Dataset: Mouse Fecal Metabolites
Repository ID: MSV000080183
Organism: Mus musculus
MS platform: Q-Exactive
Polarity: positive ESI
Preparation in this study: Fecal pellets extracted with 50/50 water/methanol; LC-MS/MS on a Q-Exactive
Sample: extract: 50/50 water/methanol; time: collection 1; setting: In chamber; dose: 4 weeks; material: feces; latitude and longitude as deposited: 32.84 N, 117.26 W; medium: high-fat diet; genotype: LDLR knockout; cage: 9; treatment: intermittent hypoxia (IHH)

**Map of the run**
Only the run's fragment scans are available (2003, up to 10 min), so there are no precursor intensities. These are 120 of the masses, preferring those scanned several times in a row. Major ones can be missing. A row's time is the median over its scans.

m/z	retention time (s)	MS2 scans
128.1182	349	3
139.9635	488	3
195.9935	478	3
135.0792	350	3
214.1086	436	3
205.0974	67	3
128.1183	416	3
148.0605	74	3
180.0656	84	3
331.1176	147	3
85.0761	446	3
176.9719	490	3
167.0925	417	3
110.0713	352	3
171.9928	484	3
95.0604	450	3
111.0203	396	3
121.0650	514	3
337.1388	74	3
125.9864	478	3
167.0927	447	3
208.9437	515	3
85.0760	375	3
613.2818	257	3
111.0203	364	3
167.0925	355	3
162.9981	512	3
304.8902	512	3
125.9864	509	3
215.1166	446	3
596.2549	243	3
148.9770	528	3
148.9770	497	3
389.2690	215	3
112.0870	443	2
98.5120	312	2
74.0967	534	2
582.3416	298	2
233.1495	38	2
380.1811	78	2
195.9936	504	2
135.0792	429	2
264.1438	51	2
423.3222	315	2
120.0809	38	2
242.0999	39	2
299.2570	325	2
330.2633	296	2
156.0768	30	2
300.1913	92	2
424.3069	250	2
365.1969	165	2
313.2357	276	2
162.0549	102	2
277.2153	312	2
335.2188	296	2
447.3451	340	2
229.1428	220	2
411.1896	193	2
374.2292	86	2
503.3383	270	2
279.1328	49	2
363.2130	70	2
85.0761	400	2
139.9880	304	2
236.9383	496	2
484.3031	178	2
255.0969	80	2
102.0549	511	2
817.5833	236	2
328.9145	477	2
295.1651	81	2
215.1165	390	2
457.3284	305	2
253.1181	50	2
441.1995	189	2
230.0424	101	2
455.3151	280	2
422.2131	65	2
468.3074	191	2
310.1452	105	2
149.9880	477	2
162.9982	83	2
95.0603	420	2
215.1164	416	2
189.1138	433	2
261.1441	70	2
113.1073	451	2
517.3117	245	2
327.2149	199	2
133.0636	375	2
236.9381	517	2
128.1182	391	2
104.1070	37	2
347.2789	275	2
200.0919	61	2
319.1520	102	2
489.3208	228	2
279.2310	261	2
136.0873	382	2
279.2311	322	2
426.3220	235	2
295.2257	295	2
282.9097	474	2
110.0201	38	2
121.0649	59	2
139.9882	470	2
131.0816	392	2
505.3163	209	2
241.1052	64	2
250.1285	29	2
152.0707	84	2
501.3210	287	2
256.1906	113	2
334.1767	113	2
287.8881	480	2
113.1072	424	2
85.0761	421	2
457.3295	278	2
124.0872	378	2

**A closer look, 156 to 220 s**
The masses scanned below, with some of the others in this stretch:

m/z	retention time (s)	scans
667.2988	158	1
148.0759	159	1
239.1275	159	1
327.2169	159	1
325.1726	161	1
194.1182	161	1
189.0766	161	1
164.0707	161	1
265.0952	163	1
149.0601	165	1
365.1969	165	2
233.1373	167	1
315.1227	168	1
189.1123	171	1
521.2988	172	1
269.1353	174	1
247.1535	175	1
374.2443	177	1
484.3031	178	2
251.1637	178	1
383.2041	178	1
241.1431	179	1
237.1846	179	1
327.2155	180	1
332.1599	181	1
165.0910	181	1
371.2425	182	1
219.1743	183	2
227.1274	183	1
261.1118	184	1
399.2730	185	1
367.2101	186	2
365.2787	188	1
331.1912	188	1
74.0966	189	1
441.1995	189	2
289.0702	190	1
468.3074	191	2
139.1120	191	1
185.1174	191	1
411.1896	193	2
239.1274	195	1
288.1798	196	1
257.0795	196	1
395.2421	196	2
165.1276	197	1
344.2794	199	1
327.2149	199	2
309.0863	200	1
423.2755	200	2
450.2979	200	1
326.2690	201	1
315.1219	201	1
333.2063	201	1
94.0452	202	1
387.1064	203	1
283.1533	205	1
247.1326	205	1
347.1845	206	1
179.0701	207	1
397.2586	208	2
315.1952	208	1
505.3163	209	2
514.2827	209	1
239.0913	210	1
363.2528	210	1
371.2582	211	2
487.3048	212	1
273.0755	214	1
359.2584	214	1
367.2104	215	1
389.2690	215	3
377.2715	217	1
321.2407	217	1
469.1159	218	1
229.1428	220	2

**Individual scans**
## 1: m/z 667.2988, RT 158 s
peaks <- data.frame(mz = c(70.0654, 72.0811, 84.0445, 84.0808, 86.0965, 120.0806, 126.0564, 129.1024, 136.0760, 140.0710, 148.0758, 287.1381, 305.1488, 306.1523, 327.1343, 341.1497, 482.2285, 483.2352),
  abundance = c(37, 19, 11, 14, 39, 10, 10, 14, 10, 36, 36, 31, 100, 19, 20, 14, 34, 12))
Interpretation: Best ion formula, uncertain: C34H43N4O10+. Confidence 0.52.
Annotated peaks:
m/z 70.0654 C4H8N+
m/z 72.0811 C4H10N+
m/z 84.0445 C4H6NO+
m/z 84.0808 C5H10N+
m/z 86.0965 C5H12N+
m/z 120.0806 C8H10N+
m/z 129.1024 C6H13N2O+
m/z 136.0760 C8H10NO+
m/z 140.0710 C7H10NO2+
m/z 148.0758 C9H10NO+
m/z 287.1381 C16H19N2O3+
m/z 305.1488 C16H21N2O4+
m/z 327.1343 C18H19N2O4+
m/z 341.1497 C19H21N2O4+
m/z 482.2285 C26H32N3O6+

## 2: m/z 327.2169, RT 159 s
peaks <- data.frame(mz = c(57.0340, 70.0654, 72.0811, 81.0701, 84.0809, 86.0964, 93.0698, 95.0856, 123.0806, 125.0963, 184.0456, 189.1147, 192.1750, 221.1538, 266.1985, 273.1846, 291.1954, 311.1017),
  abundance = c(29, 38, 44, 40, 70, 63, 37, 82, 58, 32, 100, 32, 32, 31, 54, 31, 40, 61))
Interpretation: Neutral losses: 2 H2O to 291.1954, 3 H2O to 273.1846. By mass alone: 95.0856 C7H11+, 93.0698 C7H9+, 86.0964 C5H12N+, 84.0809 C5H10N+, 81.0701 C6H9+, 72.0811 C4H10N+, 70.0654 C4H8N+, 57.0340 C3H5O+. No formula scored well. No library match.

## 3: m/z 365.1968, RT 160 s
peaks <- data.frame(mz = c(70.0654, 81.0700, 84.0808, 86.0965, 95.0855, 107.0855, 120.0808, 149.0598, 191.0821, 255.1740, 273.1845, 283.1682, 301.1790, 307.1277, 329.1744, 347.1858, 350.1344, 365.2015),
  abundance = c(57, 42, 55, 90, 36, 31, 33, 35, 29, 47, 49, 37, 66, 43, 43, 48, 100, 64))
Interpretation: Neutral losses: H2O to 347.1858, 2 H2O to 329.1744. By mass alone: 120.0808 C8H10N+, 107.0855 C8H11+, 95.0855 C7H11+, 86.0965 C5H12N+, 84.0808 C5H10N+, 81.0700 C6H9+, 70.0654 C4H8N+. No formula scored well. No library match.

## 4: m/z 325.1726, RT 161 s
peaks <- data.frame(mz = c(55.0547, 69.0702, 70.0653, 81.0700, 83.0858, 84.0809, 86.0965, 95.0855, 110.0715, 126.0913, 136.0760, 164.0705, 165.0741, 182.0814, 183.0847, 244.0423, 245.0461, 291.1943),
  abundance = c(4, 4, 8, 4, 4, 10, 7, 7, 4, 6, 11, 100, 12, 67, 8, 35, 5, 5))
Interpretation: By mass alone: 95.0855 C7H11+, 86.0965 C5H12N+, 84.0809 C5H10N+, 70.0653 C4H8N+. No formula scored well. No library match.

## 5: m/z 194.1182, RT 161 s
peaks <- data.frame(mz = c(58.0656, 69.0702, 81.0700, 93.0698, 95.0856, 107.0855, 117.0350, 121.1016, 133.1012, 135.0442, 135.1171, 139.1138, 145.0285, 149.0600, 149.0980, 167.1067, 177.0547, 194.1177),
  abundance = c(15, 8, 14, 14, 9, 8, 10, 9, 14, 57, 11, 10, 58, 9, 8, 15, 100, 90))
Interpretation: Best ion formula, uncertain: C11H16NO2+.

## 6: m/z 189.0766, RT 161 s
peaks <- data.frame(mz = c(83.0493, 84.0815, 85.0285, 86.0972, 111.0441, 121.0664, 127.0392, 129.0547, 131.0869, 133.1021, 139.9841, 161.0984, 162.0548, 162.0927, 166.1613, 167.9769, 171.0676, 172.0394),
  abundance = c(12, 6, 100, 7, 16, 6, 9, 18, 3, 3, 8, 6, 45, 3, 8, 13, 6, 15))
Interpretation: Best ion formula, uncertain: C8H13O5+. Confidence 0.77.
Chance of each structure for C8H14O6 [M+H-H2O]+:
0.14 2-O-acetyl-rhamnose, CC(=O)OC1C(O)OC(C)C(O)C1O
0.86 other
Annotated peaks:
m/z 83.0493 C5H7O+
m/z 85.0285 C4H5O2+
m/z 111.0441 C6H7O2+ (C2H6O3 lost)
m/z 127.0392 C6H7O3+ (C2H6O2 lost)
m/z 129.0547 C6H9O3+ (C2H4O2 lost)

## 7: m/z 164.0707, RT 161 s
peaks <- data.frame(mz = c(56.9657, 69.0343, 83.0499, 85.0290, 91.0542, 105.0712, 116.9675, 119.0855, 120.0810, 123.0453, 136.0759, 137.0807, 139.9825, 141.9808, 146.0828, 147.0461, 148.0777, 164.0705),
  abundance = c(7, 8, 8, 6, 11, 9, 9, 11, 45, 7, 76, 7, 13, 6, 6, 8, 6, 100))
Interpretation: Tentatively Tyrosine, NC(Cc1ccc(O)cc1)C(=O)O or a related isomer (C9H11NO3, [M+H-H2O]+). Confidence 0.55.
Chance of each structure for C9H11NO3 [M+H-H2O]+:
0.07 Tyrosine, NC(Cc1ccc(O)cc1)C(=O)O
0.03 3-Hydroxyphenylalanine, NC(Cc1cccc(O)c1)C(=O)O
0.90 other
Annotated peaks:
m/z 69.0343 C4H5O+ (C5H5NO lost)
m/z 83.0499 C5H7O+ (C4H3NO lost)
m/z 85.0290 C4H5O2+ (C5H5N lost)
m/z 91.0542 C7H7+ (C2H3NO2 lost)
m/z 105.0712 C8H9+ (CHNO2 lost)
m/z 120.0810 C8H10N+ (CO2 lost)
m/z 123.0453 C7H7O2+ (C2H3N lost)
m/z 136.0759 C8H10NO+ (CO lost)
m/z 164.0705 C9H10NO2+ (precursor)

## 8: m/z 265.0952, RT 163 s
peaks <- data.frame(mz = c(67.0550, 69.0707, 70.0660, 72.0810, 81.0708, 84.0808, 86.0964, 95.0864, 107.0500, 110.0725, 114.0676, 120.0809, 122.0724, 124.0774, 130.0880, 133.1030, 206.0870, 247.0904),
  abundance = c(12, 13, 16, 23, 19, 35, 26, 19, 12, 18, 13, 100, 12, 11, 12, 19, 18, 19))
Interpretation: Neutral losses: C2H8NO4P to 124.0774. By mass alone: 120.0809 C8H10N+, 107.0500 C7H7O+, 95.0864 C7H11+, 86.0964 C5H12N+, 84.0808 C5H10N+, 81.0708 C6H9+, 72.0810 C4H10N+, 70.0660 C4H8N+, 69.0707 C5H9+, 67.0550 C5H7+. No formula scored well. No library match.

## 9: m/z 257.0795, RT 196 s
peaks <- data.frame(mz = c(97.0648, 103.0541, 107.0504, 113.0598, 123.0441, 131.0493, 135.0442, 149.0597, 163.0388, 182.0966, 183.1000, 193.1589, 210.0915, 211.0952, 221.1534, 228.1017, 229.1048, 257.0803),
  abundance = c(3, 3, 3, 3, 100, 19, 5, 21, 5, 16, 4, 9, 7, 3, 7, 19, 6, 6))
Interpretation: Best ion formula, uncertain: C15H13O4+. Confidence 0.80.
Chance of each structure for C15H12O4 [M+H]+:
0.15 Demethyl medicarpin, Oc1ccc2c(c1)OC1c3ccc(O)cc3OCC21
0.04 Dihydrodaidzein, O=C1c2ccc(O)cc2OCC1c1ccc(O)cc1
0.04 4-(4-hydroxy-3,4-dihydro-2H-chromen-3-yl)benzene-1,3-diol, Oc1ccc(C2COC3=C=C=CC=C3C2O)c(O)c1
0.77 other
Annotated peaks:
m/z 123.0441 C7H7O2+
m/z 131.0493 C9H7O+
m/z 135.0442 C8H7O2+
m/z 149.0597 C9H9O2+
m/z 163.0388 C9H7O3+ (C6H6O lost)
m/z 257.0803 C15H13O4+ (precursor)

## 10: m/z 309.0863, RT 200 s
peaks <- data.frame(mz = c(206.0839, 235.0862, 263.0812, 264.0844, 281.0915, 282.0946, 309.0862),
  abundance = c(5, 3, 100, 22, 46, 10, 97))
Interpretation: [M+H]+ of C17H12N2O4, probably Flazin, O=C(O)c1cc2c([nH]c3ccccc32)c(-c2ccc(CO)o2)n1. Confidence 0.75.
Chance of each structure for C17H12N2O4 [M+H]+:
0.75 Flazin, O=C(O)c1cc2c([nH]c3ccccc32)c(-c2ccc(CO)o2)n1
0.25 other
Annotated peaks:
m/z 263.0812 C16H11N2O2+ (CH2O2 lost)
m/z 281.0915 C16H13N2O3+ (CO lost)
m/z 309.0862 C17H13N2O4+ (precursor)

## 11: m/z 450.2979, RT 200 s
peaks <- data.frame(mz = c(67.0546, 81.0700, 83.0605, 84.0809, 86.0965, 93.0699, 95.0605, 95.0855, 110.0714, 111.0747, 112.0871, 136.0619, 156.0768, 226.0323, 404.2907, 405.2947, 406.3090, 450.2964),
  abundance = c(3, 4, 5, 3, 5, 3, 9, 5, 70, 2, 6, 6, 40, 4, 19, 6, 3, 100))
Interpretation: Ion C24H40N3O5+, likely [M+H]+ of C24H39N3O5; structure open. Confidence 0.72. Likely class: Carboxylic acids and derivatives. This scan alone may not settle the call.
Annotated peaks:
m/z 67.0546 C5H7+
m/z 81.0700 C6H9+
m/z 83.0605 C4H7N2+
m/z 84.0809 C5H10N+
m/z 86.0965 C5H12N+
m/z 93.0699 C7H9+
m/z 95.0605 C5H7N2+
m/z 95.0855 C7H11+
m/z 110.0714 C5H8N3+
m/z 112.0871 C5H10N3+
m/z 156.0768 C6H10N3O2+
m/z 404.2907 C23H38N3O3+ (CH2O2 lost)
m/z 406.3090 C23H40N3O3+ (CO2 lost)
m/z 450.2964 C24H40N3O5+ (precursor)

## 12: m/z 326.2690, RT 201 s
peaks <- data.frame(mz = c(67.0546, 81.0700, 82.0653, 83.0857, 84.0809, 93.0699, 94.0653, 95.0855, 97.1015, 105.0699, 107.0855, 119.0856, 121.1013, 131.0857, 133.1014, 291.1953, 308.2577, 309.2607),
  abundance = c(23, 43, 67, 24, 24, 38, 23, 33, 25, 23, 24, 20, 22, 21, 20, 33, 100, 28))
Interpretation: A weak lead: SPB 19:3;O3, C19H35NO3, [M+H]+. Confidence 0.72.
Annotated peaks:
m/z 67.0546 C5H7+
m/z 81.0700 C6H9+
m/z 82.0653 C5H8N+
m/z 83.0857 C6H11+
m/z 84.0809 C5H10N+
m/z 93.0699 C7H9+
m/z 94.0653 C6H8N+
m/z 95.0855 C7H11+
m/z 97.1015 C7H13+
m/z 105.0699 C8H9+
m/z 107.0855 C8H11+
m/z 119.0856 C9H11+
m/z 121.1013 C9H13+
m/z 131.0857 C10H11+
m/z 133.1014 C10H13+
m/z 308.2577 C19H34NO2+ (H2O lost)

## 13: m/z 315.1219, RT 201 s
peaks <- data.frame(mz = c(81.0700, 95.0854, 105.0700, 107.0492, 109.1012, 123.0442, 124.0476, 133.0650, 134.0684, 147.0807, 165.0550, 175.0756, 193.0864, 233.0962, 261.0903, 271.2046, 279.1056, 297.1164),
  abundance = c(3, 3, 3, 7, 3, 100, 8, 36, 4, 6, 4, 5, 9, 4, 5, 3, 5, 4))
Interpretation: Ion C18H19O5+, likely [M+H]+ of C18H18O5; structure open. Confidence 0.83. Likely class: Furanoid lignans.
Chance of each structure for C18H18O5 [M+H]+:
0.22 4-Hydroxyenterolactone, O=C1OCC(Cc2cccc(O)c2)C1Cc1ccc(O)c(O)c1
0.78 other
Annotated peaks:
m/z 107.0492 C7H7O+
m/z 123.0442 C7H7O2+
m/z 133.0650 C9H9O+
m/z 147.0807 C10H11O+
m/z 175.0756 C11H11O2+
m/z 193.0864 C11H13O3+
m/z 261.0903 C18H13O2+ (3 H2O lost)

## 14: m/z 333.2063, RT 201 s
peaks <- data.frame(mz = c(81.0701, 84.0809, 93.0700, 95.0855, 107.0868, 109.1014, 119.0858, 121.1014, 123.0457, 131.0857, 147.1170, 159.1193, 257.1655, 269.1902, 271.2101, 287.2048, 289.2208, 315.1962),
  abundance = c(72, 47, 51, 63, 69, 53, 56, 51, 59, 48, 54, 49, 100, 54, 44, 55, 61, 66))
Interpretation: Neutral losses: H2O to 315.1962, CH2O2 + H2O to 269.1902. By mass alone: 147.1170 C11H15+, 131.0857 C10H11+, 121.1014 C9H13+, 119.0858 C9H11+, 109.1014 C8H13+, 107.0868 C8H11+, 95.0855 C7H11+, 93.0700 C7H9+, 84.0809 C5H10N+, 81.0701 C6H9+. No formula scored well. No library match.

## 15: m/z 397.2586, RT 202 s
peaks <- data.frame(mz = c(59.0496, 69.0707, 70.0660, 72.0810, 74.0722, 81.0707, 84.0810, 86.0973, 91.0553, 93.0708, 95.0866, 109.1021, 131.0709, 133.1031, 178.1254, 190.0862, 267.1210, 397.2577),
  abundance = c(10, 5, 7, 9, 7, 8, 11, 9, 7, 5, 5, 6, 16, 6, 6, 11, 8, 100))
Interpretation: By mass alone: 109.1021 C8H13+, 95.0866 C7H11+, 93.0708 C7H9+, 91.0553 C7H7+, 86.0973 C5H12N+, 84.0810 C5H10N+, 81.0707 C6H9+, 74.0722 C2H8N3+, 72.0810 C4H10N+, 70.0660 C4H8N+, 69.0707 C5H9+, 59.0496 C3H7O+. No formula scored well. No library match.

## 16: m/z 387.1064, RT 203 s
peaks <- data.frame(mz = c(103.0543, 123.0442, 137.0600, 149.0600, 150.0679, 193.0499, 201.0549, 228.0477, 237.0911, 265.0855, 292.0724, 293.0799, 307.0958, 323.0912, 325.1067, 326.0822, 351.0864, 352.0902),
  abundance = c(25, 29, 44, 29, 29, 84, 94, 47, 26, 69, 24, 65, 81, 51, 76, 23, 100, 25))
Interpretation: Tentatively DCA-CC, COc1cc(C2Oc3c(OC)cc(C=CC(=O)O)cc3C2C(=O)O)ccc1O or a related isomer (C20H18O8, [M+H]+). Confidence 0.68.
Chance of each structure for C20H18O8 [M+H]+:
0.15 DCA-CC, COc1cc(C2Oc3c(OC)cc(C=CC(=O)O)cc3C2C(=O)O)ccc1O
0.12 COc1cc(C=C(C(=O)O)C(=Cc2ccc(O)c(OC)c2)C(=O)O)ccc1O
0.73 other
Annotated peaks:
m/z 103.0543 C8H7+
m/z 123.0442 C7H7O2+
m/z 137.0600 C8H9O2+
m/z 149.0600 C9H9O2+
m/z 193.0499 C10H9O4+
m/z 201.0549 C12H9O3+
m/z 237.0911 C16H13O2+
m/z 265.0855 C17H13O3+
m/z 293.0799 C18H13O4+ (C2H6O4 lost)
m/z 307.0958 C19H15O4+ (CH4O4 lost)
m/z 323.0912 C19H15O5+ (CH2O2 + H2O lost)
m/z 325.1067 C19H17O5+ (CH2O3 lost)
m/z 351.0864 C20H15O6+ (2 H2O lost)

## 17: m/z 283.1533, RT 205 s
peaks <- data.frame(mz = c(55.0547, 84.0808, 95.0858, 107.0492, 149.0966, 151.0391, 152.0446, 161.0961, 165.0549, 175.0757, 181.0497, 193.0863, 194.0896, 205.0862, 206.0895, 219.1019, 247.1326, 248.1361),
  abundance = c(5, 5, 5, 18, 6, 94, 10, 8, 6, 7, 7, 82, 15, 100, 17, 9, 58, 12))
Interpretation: Ion C15H23O5+, likely [M+H]+ of C15H22O5; structure open. Confidence 0.87.
Annotated peaks:
m/z 55.0547 C4H7+
m/z 95.0858 C7H11+
m/z 107.0492 C7H7O+
m/z 149.0966 C10H13O+
m/z 151.0391 C8H7O3+
m/z 161.0961 C11H13O+
m/z 165.0549 C9H9O3+
m/z 181.0497 C9H9O4+
m/z 193.0863 C11H13O3+ (C4H10O2 lost)
m/z 205.0862 C12H13O3+
m/z 219.1019 C13H15O3+
m/z 247.1326 C15H19O3+ (2 H2O lost)

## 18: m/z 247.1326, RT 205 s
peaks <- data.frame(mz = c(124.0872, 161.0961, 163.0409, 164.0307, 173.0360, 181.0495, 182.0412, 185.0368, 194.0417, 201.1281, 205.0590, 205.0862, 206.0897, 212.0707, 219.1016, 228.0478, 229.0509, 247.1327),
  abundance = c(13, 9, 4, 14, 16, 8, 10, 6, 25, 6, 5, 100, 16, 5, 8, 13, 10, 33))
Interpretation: Elutes with scan 17, and together they fit one molecule, C15H22O5, as [M+H]+ there and [M+H-2H2O]+ here. The ion is then C15H19O3+.
Annotated peaks:
m/z 161.0961 C11H13O+ (C4H6O2 lost)
m/z 201.1281 C14H17O+ (CH2O2 lost)
m/z 205.0862 C12H13O3+ (C3H6 lost)
m/z 219.1016 C13H15O3+ (C2H4 lost)
m/z 247.1327 C15H19O3+ (precursor)

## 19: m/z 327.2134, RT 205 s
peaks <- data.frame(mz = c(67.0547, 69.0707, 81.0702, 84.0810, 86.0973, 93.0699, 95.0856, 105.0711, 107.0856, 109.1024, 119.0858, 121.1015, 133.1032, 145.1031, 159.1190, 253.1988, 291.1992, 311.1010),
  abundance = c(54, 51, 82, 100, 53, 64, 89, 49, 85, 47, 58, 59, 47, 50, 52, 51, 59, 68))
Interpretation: By mass alone: 121.1015 C9H13+, 119.0858 C9H11+, 109.1024 C8H13+, 107.0856 C8H11+, 105.0711 C8H9+, 95.0856 C7H11+, 93.0699 C7H9+, 86.0973 C5H12N+, 84.0810 C5H10N+, 81.0702 C6H9+, 69.0707 C5H9+, 67.0547 C5H7+. No formula scored well. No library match.

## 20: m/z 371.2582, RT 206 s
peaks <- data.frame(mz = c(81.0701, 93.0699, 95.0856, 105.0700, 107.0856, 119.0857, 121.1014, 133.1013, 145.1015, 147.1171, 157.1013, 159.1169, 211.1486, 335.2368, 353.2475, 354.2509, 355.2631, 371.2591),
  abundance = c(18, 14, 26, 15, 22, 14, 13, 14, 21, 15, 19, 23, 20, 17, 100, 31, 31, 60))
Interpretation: Ion C24H35O3+, likely [M+H-2H2O]+ of C24H38O5; structure open. Confidence 0.82. Likely class: Steroids and steroid derivatives.
Annotated peaks:
m/z 81.0701 C6H9+
m/z 93.0699 C7H9+
m/z 95.0856 C7H11+
m/z 105.0700 C8H9+
m/z 107.0856 C8H11+
m/z 119.0857 C9H11+
m/z 121.1014 C9H13+
m/z 133.1013 C10H13+
m/z 145.1015 C11H13+
m/z 147.1171 C11H15+
m/z 157.1013 C12H13+
m/z 159.1169 C12H15+
m/z 211.1486 C16H19+
m/z 335.2368 C24H31O+ (2 H2O lost)
m/z 353.2475 C24H33O2+ (H2O lost)
m/z 371.2591 C24H35O3+ (precursor)

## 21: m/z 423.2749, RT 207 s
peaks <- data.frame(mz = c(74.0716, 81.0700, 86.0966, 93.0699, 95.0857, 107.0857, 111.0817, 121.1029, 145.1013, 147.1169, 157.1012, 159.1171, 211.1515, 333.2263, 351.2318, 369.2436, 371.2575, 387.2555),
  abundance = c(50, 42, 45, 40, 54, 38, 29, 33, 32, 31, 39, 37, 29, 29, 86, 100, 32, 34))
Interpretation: Neutral losses: 2 H2O to 387.2555, 3 H2O to 369.2436. By mass alone: 159.1171 C12H15+, 157.1012 C12H13+, 147.1169 C11H15+, 145.1013 C11H13+, 111.0817 C7H11O+, 107.0857 C8H11+, 95.0857 C7H11+, 93.0699 C7H9+, 86.0966 C5H12N+, 81.0700 C6H9+, 74.0716 C2H8N3+. Formula candidates: C25H35N4O2+ 0.12. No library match.

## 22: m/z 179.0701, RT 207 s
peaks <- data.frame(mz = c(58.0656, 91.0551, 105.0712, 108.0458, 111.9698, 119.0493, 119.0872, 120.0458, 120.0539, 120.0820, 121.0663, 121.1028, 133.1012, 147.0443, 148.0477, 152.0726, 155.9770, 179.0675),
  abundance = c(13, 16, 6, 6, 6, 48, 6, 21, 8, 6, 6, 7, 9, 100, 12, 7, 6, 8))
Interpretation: Best ion formula, uncertain: C10H11O3+. May be an in-source fragment. Confidence 0.71.
Annotated peaks:
m/z 91.0551 C7H7+ (C3H4O3 lost)
m/z 105.0712 C8H9+ (C2H2O3 lost)
m/z 119.0493 C8H7O+ (C2H4O2 lost)
m/z 147.0443 C9H7O2+ (CH4O lost)

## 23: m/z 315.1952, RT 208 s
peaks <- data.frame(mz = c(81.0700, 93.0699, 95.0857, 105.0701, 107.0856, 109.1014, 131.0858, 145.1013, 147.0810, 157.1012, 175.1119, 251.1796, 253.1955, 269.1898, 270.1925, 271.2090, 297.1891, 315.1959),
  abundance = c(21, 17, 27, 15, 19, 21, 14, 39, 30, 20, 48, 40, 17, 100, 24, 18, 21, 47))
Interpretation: Neutral losses: CH2O2 to 269.1898, CH2O2 + H2O to 251.1796. By mass alone: 157.1012 C12H13+, 145.1013 C11H13+, 131.0858 C10H11+, 109.1014 C8H13+, 107.0856 C8H11+, 105.0701 C8H9+, 95.0857 C7H11+, 93.0699 C7H9+, 81.0700 C6H9+. No formula scored well. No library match.

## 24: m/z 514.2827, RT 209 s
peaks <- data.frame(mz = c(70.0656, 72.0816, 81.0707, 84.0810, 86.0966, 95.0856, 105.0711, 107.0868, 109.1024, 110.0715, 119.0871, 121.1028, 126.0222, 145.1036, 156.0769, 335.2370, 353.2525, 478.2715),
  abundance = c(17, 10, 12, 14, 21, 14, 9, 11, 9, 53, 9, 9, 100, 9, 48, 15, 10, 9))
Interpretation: Ion C26H44NO7S+, likely [M+H]+ of C26H43NO7S; structure open. This scan alone may not settle the call. Confidence 0.75.
Chance of each structure for C26H43NO7S [M+H]+:
0.09 7-oxo-taurodeoxycholate, CC(CCC(=O)NCCS(=O)(=O)O)C1CCC2C3C(=O)CC4CC(O)CCC4(C)C3CC(O)C12C
0.05 CC(CCC(=O)NCCS(=O)(=O)O)C1CCC2C3C(=O)C(O)C4CC(O)CCC4(C)C3CCC12C (in silico)
0.86 other
Annotated peaks:
m/z 70.0656 C4H8N+
m/z 72.0816 C4H10N+
m/z 81.0707 C6H9+
m/z 84.0810 C5H10N+
m/z 86.0966 C5H12N+
m/z 95.0856 C7H11+
m/z 105.0711 C8H9+
m/z 107.0868 C8H11+
m/z 109.1024 C8H13+
m/z 126.0222 C2H8NO3S+
m/z 145.1036 C8H17S+
m/z 335.2370 C24H31O+

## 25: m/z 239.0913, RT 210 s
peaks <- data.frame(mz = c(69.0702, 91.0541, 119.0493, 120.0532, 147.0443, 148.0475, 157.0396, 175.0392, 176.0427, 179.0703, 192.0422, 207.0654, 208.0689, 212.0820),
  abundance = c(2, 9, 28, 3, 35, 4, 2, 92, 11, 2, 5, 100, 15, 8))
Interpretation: [M+H]+ of C12H14O5, probably Methyl sinapate, COC(=O)C=Cc1cc(OC)c(O)c(OC)c1. Confidence 0.76. Likely class: Cinnamic acids and derivatives.
Chance of each structure for C12H14O5 [M+H]+:
0.76 Methyl sinapate, COC(=O)C=Cc1cc(OC)c(O)c(OC)c1
0.07 methyl 5-hydroxy-4-methoxy-2-(1-methoxyethenyl)benzoate, C=C(OC)c1cc(OC)c(O)cc1C(=O)OC
0.17 other
Annotated peaks:
m/z 91.0541 C7H7+ benzyl/tropylium
m/z 119.0493 C8H7O+
m/z 147.0443 C9H7O2+ coumaroyl acylium
m/z 175.0392 C10H7O3+
m/z 207.0654 C11H11O4+ (CH4O lost)

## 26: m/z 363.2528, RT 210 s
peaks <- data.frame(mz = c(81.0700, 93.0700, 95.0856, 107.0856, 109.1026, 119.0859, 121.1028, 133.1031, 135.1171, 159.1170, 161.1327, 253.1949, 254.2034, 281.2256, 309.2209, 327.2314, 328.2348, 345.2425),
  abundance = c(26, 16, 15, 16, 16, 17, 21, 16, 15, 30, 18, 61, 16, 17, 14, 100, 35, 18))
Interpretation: Ion C22H35O4+, likely [M+H]+ of C22H34O4; structure open. Confidence 0.82.
Chance of each structure:
0.12 Dinorhyocholic acid, CC(C(=O)O)C1CCC2C3C(O)C(O)C4CC(O)CCC4(C)C3CCC12C as [M+H-H2O]+
0.09 CC1C(=O)OC2CC3C4CCC5CC(O)C(O)CC5(C)C4CCC3(C)C21 as [M+H]+
0.08 CC(C(=O)O)C1CCC2C3CCC4CC(O)CCC4(C)C3C(=O)CC12C as [M+H]+
0.07 Dinoravicholic acid, CC(C(=O)O)C1C(O)CC2C3C(O)CC4CC(O)CCC4(C)C3CCC21C as [M+H-H2O]+
0.64 other
Annotated peaks:
m/z 81.0700 C6H9+
m/z 93.0700 C7H9+
m/z 95.0856 C7H11+
m/z 107.0856 C8H11+
m/z 119.0859 C9H11+
m/z 135.1171 C10H15+
m/z 159.1170 C12H15+
m/z 161.1327 C12H17+
m/z 253.1949 C19H25+
m/z 281.2256 C21H29+
m/z 309.2209 C22H29O+ (3 H2O lost)
m/z 327.2314 C22H31O2+ (2 H2O lost)
m/z 345.2425 C22H33O3+ (H2O lost)

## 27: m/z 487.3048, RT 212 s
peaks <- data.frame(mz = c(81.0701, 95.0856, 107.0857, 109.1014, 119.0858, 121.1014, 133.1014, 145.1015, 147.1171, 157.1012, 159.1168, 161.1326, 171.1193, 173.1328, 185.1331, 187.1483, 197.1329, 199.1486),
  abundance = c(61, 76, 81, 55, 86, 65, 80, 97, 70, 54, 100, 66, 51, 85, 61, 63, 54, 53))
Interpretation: By mass alone: 173.1328 C13H17+, 161.1326 C12H17+, 159.1168 C12H15+, 157.1012 C12H13+, 147.1171 C11H15+, 145.1015 C11H13+, 133.1014 C10H13+, 121.1014 C9H13+, 119.0858 C9H11+, 109.1014 C8H13+, 107.0857 C8H11+, 95.0856 C7H11+, 81.0701 C6H9+. No formula scored well. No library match.

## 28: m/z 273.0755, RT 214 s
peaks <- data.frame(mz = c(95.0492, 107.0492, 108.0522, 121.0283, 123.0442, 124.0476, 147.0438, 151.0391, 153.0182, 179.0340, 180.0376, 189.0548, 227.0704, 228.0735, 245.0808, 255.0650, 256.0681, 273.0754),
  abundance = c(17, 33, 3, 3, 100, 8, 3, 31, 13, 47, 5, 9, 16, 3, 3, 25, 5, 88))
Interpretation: [M+H]+ of C15H12O5; best candidate, uncertain: BIDD:ER0071, O=C1c2c(O)cc(O)cc2OCC1c1ccc(O)cc1. Confidence 0.52. Likely class: Isoflavonoids.
Chance of each structure for C15H12O5 [M+H]+:
0.52 BIDD:ER0071, O=C1c2c(O)cc(O)cc2OCC1c1ccc(O)cc1
0.18 6-Hydroxydihydrodaidzein, O=C1c2cc(O)c(O)cc2OCC1c1ccc(O)cc1
0.05 8-Hydroxydihydrodaidzein, O=C1c2ccc(O)c(O)c2OCC1c1ccc(O)cc1
0.04 7,8-dihydroxy-3-(4-hydroxyphenyl)-3,4-dihydrochromen-2-one, O=C1Oc2c(ccc(O)c2O)CC1c1ccc(O)cc1
0.21 other
Annotated peaks:
m/z 95.0492 C6H7O+
m/z 107.0492 C7H7O+
m/z 123.0442 C7H7O2+
m/z 151.0391 C8H7O3+
m/z 153.0182 C7H5O4+
m/z 179.0340 C9H7O4+ (C6H6O lost)
m/z 189.0548 C11H9O3+ (C4H4O2 lost)
m/z 227.0704 C14H11O3+ (CH2O2 lost)
m/z 255.0650 C15H11O4+ (H2O lost)
m/z 273.0754 C15H13O5+ (precursor)

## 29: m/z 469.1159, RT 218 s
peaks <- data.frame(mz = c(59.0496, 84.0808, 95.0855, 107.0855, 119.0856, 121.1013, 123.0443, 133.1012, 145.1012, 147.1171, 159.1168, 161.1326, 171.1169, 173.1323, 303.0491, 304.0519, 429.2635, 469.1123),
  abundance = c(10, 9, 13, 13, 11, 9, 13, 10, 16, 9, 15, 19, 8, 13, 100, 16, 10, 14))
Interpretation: By mass alone: 171.1169 C13H15+, 161.1326 C12H17+, 159.1168 C12H15+, 147.1171 C11H15+, 145.1012 C11H13+, 133.1012 C10H13+, 121.1013 C9H13+, 119.0856 C9H11+, 107.0855 C8H11+, 95.0855 C7H11+, 84.0808 C5H10N+, 59.0496 C3H7O+. Formula candidates: C24H21O10+ 0.08. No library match.

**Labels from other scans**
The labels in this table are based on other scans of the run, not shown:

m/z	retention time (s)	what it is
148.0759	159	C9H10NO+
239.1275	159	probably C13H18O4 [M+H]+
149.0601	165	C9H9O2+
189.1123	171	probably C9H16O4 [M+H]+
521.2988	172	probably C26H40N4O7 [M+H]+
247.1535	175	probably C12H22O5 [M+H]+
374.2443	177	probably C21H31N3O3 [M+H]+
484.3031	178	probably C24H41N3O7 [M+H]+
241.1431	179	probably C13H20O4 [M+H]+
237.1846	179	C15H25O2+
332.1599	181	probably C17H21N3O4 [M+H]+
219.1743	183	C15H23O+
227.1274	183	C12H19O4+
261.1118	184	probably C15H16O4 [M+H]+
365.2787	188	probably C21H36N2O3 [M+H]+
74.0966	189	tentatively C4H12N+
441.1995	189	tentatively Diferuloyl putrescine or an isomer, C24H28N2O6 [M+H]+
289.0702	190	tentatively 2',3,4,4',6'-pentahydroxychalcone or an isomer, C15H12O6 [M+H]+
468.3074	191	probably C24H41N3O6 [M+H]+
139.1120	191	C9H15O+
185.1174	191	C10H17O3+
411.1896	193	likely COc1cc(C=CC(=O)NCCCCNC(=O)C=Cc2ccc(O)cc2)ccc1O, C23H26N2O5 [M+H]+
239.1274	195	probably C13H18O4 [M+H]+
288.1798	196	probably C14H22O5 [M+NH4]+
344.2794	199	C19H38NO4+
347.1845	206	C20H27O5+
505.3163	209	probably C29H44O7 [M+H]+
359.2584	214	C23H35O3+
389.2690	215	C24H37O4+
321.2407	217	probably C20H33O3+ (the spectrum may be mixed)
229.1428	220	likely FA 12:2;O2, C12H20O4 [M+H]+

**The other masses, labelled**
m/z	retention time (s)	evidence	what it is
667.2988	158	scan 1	tentatively C34H43N4O10+
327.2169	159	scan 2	not assigned
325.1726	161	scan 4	not assigned
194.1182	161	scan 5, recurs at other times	tentatively C11H16NO2+ (perhaps background, or a peak's tail)
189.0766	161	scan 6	tentatively C8H13O5+
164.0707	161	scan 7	tentatively Tyrosine or an isomer, C9H11NO3 [M+H-H2O]+
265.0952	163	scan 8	not assigned
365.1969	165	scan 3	not assigned
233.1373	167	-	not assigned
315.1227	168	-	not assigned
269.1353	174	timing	probably [M+Na]+ of the molecule that gives 247.1535 (C12H22O5)
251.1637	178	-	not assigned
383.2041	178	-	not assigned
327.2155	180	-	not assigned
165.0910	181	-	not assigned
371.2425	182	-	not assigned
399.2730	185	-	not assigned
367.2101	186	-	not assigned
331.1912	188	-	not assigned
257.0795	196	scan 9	tentatively C15H13O4+
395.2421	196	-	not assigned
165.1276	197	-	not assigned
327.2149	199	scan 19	not assigned
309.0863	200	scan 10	likely Flazin, C17H12N2O4 [M+H]+
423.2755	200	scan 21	not assigned
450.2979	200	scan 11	probably C24H39N3O5 [M+H]+
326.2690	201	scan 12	tentatively SPB 19:3;O3, C19H35NO3 [M+H]+
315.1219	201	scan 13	probably C18H18O5 [M+H]+
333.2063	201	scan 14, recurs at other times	not assigned (perhaps background, or a peak's tail)
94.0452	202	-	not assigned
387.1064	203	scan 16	tentatively DCA-CC or an isomer, C20H18O8 [M+H]+
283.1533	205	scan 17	probably C15H22O5 [M+H]+
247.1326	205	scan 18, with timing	probably [M+H-2H2O]+ of the molecule that gives 283.1533 (C15H22O5)
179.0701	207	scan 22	tentatively C10H11O3+
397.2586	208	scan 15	not assigned
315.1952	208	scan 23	not assigned
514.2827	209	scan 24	probably C26H43NO7S [M+H]+
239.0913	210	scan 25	likely Methyl sinapate, C12H14O5 [M+H]+
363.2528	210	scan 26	probably C22H34O4 [M+H]+
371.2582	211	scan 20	probably C24H38O5 [M+H-2H2O]+
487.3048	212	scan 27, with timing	probably [M+H-H2O]+ of the molecule that gives 505.3163 (C29H44O7)
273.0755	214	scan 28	tentatively BIDD:ER0071, C15H12O5 [M+H]+
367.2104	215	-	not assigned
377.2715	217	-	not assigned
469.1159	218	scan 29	not assigned

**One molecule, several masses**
- At 175 s, 2 masses probably come from one molecule, C12H22O5: 247.1535 [M+H]+ and 269.1353 [M+Na]+.
- At 205 s, 2 masses probably come from one molecule, C15H22O5: 283.1533 [M+H]+ and 247.1326 [M+H-2H2O]+.
- At 209 s, 2 masses probably come from one molecule, C29H44O7: 505.3163 [M+H]+ and 487.3048 [M+H-H2O]+.